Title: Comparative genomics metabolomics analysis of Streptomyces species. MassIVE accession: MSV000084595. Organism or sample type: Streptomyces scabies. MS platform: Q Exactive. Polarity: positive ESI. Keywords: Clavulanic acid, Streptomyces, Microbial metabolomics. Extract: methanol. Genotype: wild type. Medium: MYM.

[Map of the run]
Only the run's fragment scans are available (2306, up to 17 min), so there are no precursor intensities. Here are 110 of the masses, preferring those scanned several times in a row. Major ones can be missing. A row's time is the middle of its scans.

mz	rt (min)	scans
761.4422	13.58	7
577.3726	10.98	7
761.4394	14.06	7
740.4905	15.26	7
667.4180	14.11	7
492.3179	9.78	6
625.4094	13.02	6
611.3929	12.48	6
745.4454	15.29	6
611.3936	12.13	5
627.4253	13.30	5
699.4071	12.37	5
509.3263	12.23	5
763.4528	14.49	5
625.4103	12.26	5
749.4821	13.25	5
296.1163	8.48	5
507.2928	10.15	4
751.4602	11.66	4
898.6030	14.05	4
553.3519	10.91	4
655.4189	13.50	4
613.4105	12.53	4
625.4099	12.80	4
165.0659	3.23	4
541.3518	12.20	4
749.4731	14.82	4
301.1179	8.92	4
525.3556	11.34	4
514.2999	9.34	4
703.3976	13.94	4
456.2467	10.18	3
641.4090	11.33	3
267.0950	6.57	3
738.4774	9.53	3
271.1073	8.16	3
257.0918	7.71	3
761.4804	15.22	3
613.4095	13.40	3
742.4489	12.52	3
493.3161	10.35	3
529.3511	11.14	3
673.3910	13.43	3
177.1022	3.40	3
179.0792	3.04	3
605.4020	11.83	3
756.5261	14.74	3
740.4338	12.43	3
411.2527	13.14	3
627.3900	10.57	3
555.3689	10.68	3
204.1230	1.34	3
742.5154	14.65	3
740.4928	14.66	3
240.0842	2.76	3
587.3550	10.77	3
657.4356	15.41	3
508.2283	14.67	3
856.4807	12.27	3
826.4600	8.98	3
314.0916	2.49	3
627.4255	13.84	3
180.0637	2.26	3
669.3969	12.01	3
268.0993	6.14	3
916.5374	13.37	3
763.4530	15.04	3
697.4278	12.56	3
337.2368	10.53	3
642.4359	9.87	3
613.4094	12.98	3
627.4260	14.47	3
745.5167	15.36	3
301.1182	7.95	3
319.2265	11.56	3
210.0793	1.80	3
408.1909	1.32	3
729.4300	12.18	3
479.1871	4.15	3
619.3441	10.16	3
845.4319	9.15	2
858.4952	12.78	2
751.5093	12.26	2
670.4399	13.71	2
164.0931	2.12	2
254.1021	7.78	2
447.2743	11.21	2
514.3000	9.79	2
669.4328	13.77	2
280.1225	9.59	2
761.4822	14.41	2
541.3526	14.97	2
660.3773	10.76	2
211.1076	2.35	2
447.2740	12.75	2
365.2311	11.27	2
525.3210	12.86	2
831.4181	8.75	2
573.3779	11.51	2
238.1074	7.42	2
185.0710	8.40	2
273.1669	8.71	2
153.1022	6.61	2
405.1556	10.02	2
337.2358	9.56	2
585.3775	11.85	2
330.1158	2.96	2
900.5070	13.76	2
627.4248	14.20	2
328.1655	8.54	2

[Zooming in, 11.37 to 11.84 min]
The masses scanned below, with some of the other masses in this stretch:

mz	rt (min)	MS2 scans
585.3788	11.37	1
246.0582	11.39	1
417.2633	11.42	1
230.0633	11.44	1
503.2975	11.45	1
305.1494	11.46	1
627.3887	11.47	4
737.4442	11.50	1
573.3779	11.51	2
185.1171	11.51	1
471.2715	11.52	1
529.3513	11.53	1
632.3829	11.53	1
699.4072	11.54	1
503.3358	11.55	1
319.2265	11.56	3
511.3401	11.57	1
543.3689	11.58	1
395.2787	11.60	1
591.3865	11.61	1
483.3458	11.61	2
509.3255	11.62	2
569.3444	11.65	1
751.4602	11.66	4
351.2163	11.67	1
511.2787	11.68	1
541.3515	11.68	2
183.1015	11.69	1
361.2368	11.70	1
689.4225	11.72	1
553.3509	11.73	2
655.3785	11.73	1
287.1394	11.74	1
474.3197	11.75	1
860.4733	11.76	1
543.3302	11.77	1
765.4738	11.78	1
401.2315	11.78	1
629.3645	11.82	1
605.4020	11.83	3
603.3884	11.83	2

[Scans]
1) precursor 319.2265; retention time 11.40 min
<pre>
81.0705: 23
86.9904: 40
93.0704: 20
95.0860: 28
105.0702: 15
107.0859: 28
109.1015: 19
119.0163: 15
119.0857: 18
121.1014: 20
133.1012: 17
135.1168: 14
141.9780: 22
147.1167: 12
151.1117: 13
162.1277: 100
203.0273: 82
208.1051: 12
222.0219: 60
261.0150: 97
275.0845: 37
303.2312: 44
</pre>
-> Assigned product ions: 121.1014 C9H13+, 109.1015 C8H13+, 107.0859 C8H11+, 95.0860 C7H11+, 93.0704 C7H9+, 81.0705 C6H9+. C20H31O3+; most likely C20H30O3 as [M+H]+. No structure assigned. Some main peaks are unassigned, so the spectrum may be mixed.

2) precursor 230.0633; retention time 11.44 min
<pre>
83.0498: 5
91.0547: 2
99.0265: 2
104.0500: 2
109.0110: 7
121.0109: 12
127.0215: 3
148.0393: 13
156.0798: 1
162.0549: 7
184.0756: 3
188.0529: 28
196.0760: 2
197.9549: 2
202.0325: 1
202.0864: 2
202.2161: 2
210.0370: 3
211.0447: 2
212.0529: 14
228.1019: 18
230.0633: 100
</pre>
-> C13H12NOS+; most likely C13H11NOS as [M+H]+. No structure assigned.
Ranked candidates for C13H11NOS [M+H]+: CC(=O)C=Cc1csc(-c2ccccc2)n1 (in silico) 0.07 | 2-phenyl-5,6-dihydro-4H-1,3-benzothiazol-7-one, O=C1CCCc2nc(-c3ccccc3)sc21 0.07 | 2-phenyl-6,7-dihydro-5H-1,3-benzothiazol-4-one, O=C1CCCc2sc(-c3ccccc3)nc21 0.06 | none of these 0.80

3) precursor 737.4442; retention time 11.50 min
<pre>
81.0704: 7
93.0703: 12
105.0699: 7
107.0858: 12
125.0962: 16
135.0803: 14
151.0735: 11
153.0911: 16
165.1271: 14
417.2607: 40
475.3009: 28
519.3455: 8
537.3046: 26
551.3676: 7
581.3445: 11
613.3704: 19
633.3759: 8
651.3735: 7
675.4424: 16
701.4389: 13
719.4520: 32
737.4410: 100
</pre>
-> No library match. No confident formula. By mass alone: 153.0911 C9H13O2+, 135.0803 C9H11O+, 125.0962 C8H13O+, 107.0858 C8H11+, 93.0703 C7H9+.

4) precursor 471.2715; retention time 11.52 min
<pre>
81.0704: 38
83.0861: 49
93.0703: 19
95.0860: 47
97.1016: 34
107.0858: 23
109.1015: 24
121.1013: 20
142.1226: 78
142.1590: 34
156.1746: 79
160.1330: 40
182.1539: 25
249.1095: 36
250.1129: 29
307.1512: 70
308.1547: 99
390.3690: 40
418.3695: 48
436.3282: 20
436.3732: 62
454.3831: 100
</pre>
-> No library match. No confident formula. By mass alone: 160.1330 C8H18NO2+, 156.1746 C10H22N+, 142.1226 C8H16NO+, 95.0860 C7H11+, 83.0861 C6H11+.

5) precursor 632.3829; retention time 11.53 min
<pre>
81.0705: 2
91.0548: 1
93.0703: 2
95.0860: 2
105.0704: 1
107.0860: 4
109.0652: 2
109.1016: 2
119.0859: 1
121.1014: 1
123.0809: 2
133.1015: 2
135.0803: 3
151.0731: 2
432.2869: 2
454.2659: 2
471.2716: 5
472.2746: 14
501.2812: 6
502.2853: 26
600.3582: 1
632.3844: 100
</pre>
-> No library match. No confident formula. By mass alone: 135.0803 C9H11O+, 109.0652 C7H9O+, 107.0860 C8H11+, 95.0860 C7H11+, 93.0703 C7H9+.

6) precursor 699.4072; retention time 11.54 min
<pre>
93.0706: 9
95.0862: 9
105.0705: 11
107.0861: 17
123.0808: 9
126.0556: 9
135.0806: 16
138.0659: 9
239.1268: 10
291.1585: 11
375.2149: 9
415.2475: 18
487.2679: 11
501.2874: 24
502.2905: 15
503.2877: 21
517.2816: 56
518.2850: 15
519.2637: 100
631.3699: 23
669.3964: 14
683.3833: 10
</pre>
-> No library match. No confident formula. Mass differences fit CH2O to 669.3964. By mass alone: 135.0806 C9H11O+, 126.0556 C6H8NO2+, 123.0808 C8H11O+, 107.0861 C8H11+, 105.0705 C8H9+.

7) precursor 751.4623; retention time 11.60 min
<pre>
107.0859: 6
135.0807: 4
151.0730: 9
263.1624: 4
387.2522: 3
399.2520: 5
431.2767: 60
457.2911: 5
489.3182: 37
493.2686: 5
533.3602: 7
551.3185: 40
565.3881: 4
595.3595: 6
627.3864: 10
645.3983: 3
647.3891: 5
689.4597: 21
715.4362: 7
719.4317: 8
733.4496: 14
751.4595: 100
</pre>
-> Peaks explained: 551.3185 C28H48NaO9+, 489.3182 C27H46NaO6+, 431.2767 C24H40NaO5+. Best ion formula, uncertain: C39H68NaO12+.
Ranked candidates for C39H68O12 [M+Na]+: CCC1(C2OC(C3OC(CO)(OCCOC)C(C)CC3C)CC2C)CCC(C2(C)CCC3(CC(O)C(C)C(C(C)C(OC)C(C)C(=O)O)O3)O2)O1 0.10 | none of these 0.90

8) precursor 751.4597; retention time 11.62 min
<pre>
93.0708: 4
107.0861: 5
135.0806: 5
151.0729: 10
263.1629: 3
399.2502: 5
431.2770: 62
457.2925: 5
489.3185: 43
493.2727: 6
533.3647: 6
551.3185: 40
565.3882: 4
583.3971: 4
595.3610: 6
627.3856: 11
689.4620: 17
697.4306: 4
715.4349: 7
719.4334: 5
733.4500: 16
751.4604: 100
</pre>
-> Best ion formula, uncertain: C39H68NaO12+.
Ranked candidates for C39H68O12 [M+Na]+: CCC1(C2OC(C3OC(CO)(OCCOC)C(C)CC3C)CC2C)CCC(C2(C)CCC3(CC(O)C(C)C(C(C)C(OC)C(C)C(=O)O)O3)O2)O1 0.10 | none of these 0.90

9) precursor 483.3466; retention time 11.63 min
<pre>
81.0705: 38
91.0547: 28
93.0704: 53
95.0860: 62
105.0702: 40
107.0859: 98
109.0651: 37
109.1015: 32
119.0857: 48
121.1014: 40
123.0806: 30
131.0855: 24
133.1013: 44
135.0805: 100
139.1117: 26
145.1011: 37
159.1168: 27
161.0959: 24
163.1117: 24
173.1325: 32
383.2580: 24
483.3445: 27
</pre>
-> Composition C31H47O4+; not identified further.

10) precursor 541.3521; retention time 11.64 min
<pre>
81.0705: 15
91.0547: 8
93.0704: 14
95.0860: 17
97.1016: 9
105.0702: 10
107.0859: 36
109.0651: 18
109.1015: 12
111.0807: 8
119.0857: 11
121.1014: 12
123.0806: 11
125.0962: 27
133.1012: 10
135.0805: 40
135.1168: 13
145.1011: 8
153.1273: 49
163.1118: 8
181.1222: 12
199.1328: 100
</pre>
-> Fragments: 199.1328 C11H19O3+, 153.1273 C10H17O+, 135.0805 C9H11O+. Best ion formula, uncertain: C33H49O6+.

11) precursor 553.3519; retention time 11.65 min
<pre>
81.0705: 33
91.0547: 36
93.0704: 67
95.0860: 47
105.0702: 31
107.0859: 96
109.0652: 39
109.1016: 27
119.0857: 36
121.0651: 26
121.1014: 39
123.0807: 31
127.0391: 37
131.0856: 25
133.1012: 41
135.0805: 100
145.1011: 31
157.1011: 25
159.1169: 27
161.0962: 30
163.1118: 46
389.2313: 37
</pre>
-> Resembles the [M+H]+ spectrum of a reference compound (C#CCOC(=O)C1(C)CCC2(C)CCC3(C)C(=C2C1)CC(=O)C1C2(C)CCC(OC(C)=O)C(C)(C)C2CCC13C, m/z 551.3731); the precursor differs by +O -CH2. Likely C34H48O6, observed as [M+H]+. The formula is firmer than the structure.

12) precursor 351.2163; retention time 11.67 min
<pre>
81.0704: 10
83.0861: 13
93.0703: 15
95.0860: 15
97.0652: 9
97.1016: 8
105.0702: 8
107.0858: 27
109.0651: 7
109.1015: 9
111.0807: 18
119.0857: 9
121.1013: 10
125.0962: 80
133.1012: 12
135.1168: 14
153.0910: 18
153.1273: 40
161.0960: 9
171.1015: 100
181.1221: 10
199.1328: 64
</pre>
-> C20H31O5+; most likely C20H30O5 as [M+H]+. No structure assigned.

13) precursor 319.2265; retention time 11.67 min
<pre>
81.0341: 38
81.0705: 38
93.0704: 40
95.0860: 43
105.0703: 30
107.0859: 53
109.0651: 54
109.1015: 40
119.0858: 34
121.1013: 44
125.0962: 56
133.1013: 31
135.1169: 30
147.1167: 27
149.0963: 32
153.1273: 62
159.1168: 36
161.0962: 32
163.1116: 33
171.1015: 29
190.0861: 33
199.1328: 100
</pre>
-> C20H31O3+; most likely C20H30O3 as [M+H]+. No structure assigned.

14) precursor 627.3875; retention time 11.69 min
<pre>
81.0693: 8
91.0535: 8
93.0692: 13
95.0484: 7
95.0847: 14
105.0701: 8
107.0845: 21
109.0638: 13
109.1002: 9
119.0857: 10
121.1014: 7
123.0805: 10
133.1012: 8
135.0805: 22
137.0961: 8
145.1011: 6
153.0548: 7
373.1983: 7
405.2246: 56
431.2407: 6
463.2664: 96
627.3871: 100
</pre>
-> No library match. Ranked ion formulas (unconfirmed): C35H56NaO8+ 0.08. By mass alone: 137.0961 C9H13O+, 135.0805 C9H11O+, 123.0805 C8H11O+, 119.0857 C9H11+, 105.0701 C8H9+.

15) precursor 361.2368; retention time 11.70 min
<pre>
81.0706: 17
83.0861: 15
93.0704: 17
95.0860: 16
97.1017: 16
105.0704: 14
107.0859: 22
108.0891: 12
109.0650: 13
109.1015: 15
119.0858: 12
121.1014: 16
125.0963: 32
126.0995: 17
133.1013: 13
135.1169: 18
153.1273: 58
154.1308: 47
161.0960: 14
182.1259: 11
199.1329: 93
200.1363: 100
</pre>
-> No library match. No confident formula. By mass alone: 153.1273 C10H17O+, 135.1169 C10H15+, 125.0963 C8H13O+, 107.0859 C8H11+, 93.0704 C7H9+.

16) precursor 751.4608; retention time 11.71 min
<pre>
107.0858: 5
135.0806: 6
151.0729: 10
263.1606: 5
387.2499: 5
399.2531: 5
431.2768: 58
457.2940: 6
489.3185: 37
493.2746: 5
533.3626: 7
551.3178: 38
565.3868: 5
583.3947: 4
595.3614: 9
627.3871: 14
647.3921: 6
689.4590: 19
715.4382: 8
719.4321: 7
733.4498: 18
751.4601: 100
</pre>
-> Best ion formula, uncertain: C39H68NaO12+.
Ranked candidates for C39H68O12 [M+Na]+: CCC1(C2OC(C3OC(CO)(OCCOC)C(C)CC3C)CC2C)CCC(C2(C)CCC3(CC(O)C(C)C(C(C)C(OC)C(C)C(=O)O)O3)O2)O1 0.10 | none of these 0.90

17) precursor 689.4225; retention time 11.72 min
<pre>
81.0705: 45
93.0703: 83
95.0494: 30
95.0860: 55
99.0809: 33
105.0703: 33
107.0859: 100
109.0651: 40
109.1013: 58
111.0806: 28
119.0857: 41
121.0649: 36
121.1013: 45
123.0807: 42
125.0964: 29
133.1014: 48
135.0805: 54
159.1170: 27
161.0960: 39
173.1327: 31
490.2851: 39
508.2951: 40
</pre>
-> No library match. Ranked ion formulas (unconfirmed): C34H61N2O12+ 0.10. By mass alone: 135.0805 C9H11O+, 109.1013 C8H13+, 107.0859 C8H11+, 95.0860 C7H11+, 93.0703 C7H9+.

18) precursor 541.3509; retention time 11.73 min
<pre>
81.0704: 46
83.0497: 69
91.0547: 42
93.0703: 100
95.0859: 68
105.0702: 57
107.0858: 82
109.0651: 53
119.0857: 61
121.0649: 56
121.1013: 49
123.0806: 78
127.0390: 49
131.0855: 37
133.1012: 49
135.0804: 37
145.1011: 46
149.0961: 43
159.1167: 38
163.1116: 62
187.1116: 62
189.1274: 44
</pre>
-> Fragments: 107.0858 C8H11+, 93.0703 C7H9+. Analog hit: Cucurbitacin IIb | CC(C)(O)CCC(=O)C(C)(O)C1C(O)CC2(C)C3CC=C4C(CC(O)C(O)C4(C)C)C3(C)C(=O)CC12C | [M+H-2H2O]+ | delta +56.0262 | +C3H4O. That gives C33H49O6+. Treat the relationship as a lead only.

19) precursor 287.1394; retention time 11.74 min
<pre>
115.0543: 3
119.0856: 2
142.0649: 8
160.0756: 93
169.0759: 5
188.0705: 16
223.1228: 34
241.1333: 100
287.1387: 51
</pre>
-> Composition C16H19N2O3+; not identified further.

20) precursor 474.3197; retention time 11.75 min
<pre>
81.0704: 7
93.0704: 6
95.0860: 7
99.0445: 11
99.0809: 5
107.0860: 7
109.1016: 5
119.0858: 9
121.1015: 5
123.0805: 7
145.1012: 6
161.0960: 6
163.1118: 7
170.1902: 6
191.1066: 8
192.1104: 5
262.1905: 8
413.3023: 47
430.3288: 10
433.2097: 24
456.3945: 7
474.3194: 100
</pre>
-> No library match. No confident formula. By mass alone: 163.1118 C11H15O+, 119.0858 C9H11+, 107.0860 C8H11+, 99.0445 C5H7O2+, 81.0704 C6H9+.

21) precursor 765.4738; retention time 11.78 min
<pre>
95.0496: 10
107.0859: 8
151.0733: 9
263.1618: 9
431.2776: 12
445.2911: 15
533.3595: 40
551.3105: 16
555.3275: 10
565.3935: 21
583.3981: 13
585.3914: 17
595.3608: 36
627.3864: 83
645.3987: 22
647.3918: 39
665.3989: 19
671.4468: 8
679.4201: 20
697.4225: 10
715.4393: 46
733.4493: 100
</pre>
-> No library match. No confident formula. Mass differences fit CH4O to 733.4493. By mass alone: 107.0859 C8H11+, 95.0496 C6H7O+.

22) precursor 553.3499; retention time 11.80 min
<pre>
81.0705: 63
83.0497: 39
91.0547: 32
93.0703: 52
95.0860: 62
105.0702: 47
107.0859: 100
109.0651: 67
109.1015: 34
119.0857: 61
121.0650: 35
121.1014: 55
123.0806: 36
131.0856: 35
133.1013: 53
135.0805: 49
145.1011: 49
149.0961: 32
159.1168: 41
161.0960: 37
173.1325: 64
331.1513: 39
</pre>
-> Composition C34H49O6+; not identified further.

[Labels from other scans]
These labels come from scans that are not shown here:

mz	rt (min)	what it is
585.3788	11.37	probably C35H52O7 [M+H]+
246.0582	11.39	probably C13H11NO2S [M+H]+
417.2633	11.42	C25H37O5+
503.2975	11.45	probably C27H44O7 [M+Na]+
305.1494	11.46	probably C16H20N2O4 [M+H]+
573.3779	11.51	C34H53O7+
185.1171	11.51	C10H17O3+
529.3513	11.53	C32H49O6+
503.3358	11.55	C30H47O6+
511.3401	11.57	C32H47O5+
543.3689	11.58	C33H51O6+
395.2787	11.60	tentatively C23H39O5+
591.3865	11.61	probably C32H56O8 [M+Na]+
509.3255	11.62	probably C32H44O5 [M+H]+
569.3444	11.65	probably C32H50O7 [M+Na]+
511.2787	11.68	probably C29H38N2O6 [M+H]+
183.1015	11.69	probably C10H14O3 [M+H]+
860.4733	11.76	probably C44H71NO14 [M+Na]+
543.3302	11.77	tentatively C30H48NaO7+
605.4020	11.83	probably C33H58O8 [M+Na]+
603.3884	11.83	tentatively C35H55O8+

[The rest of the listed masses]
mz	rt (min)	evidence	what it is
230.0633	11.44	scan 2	probably C13H11NOS [M+H]+
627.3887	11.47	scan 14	unlabelled
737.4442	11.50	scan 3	unlabelled
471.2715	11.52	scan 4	unlabelled
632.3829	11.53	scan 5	unlabelled
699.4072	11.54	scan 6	unlabelled
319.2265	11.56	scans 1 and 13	probably C20H30O3 [M+H]+ (the spectrum may be mixed)
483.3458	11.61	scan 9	C31H47O4+
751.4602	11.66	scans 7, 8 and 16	tentatively C39H68NaO12+
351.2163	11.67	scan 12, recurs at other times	probably C20H30O5 [M+H]+ (perhaps background, or a peak's tail)
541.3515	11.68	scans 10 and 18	tentatively C33H49O6+
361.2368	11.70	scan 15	unlabelled
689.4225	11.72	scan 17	unlabelled
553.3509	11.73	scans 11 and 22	probably C34H48O6 [M+H]+
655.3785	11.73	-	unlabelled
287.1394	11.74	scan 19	C16H19N2O3+
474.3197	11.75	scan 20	unlabelled
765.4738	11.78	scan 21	unlabelled
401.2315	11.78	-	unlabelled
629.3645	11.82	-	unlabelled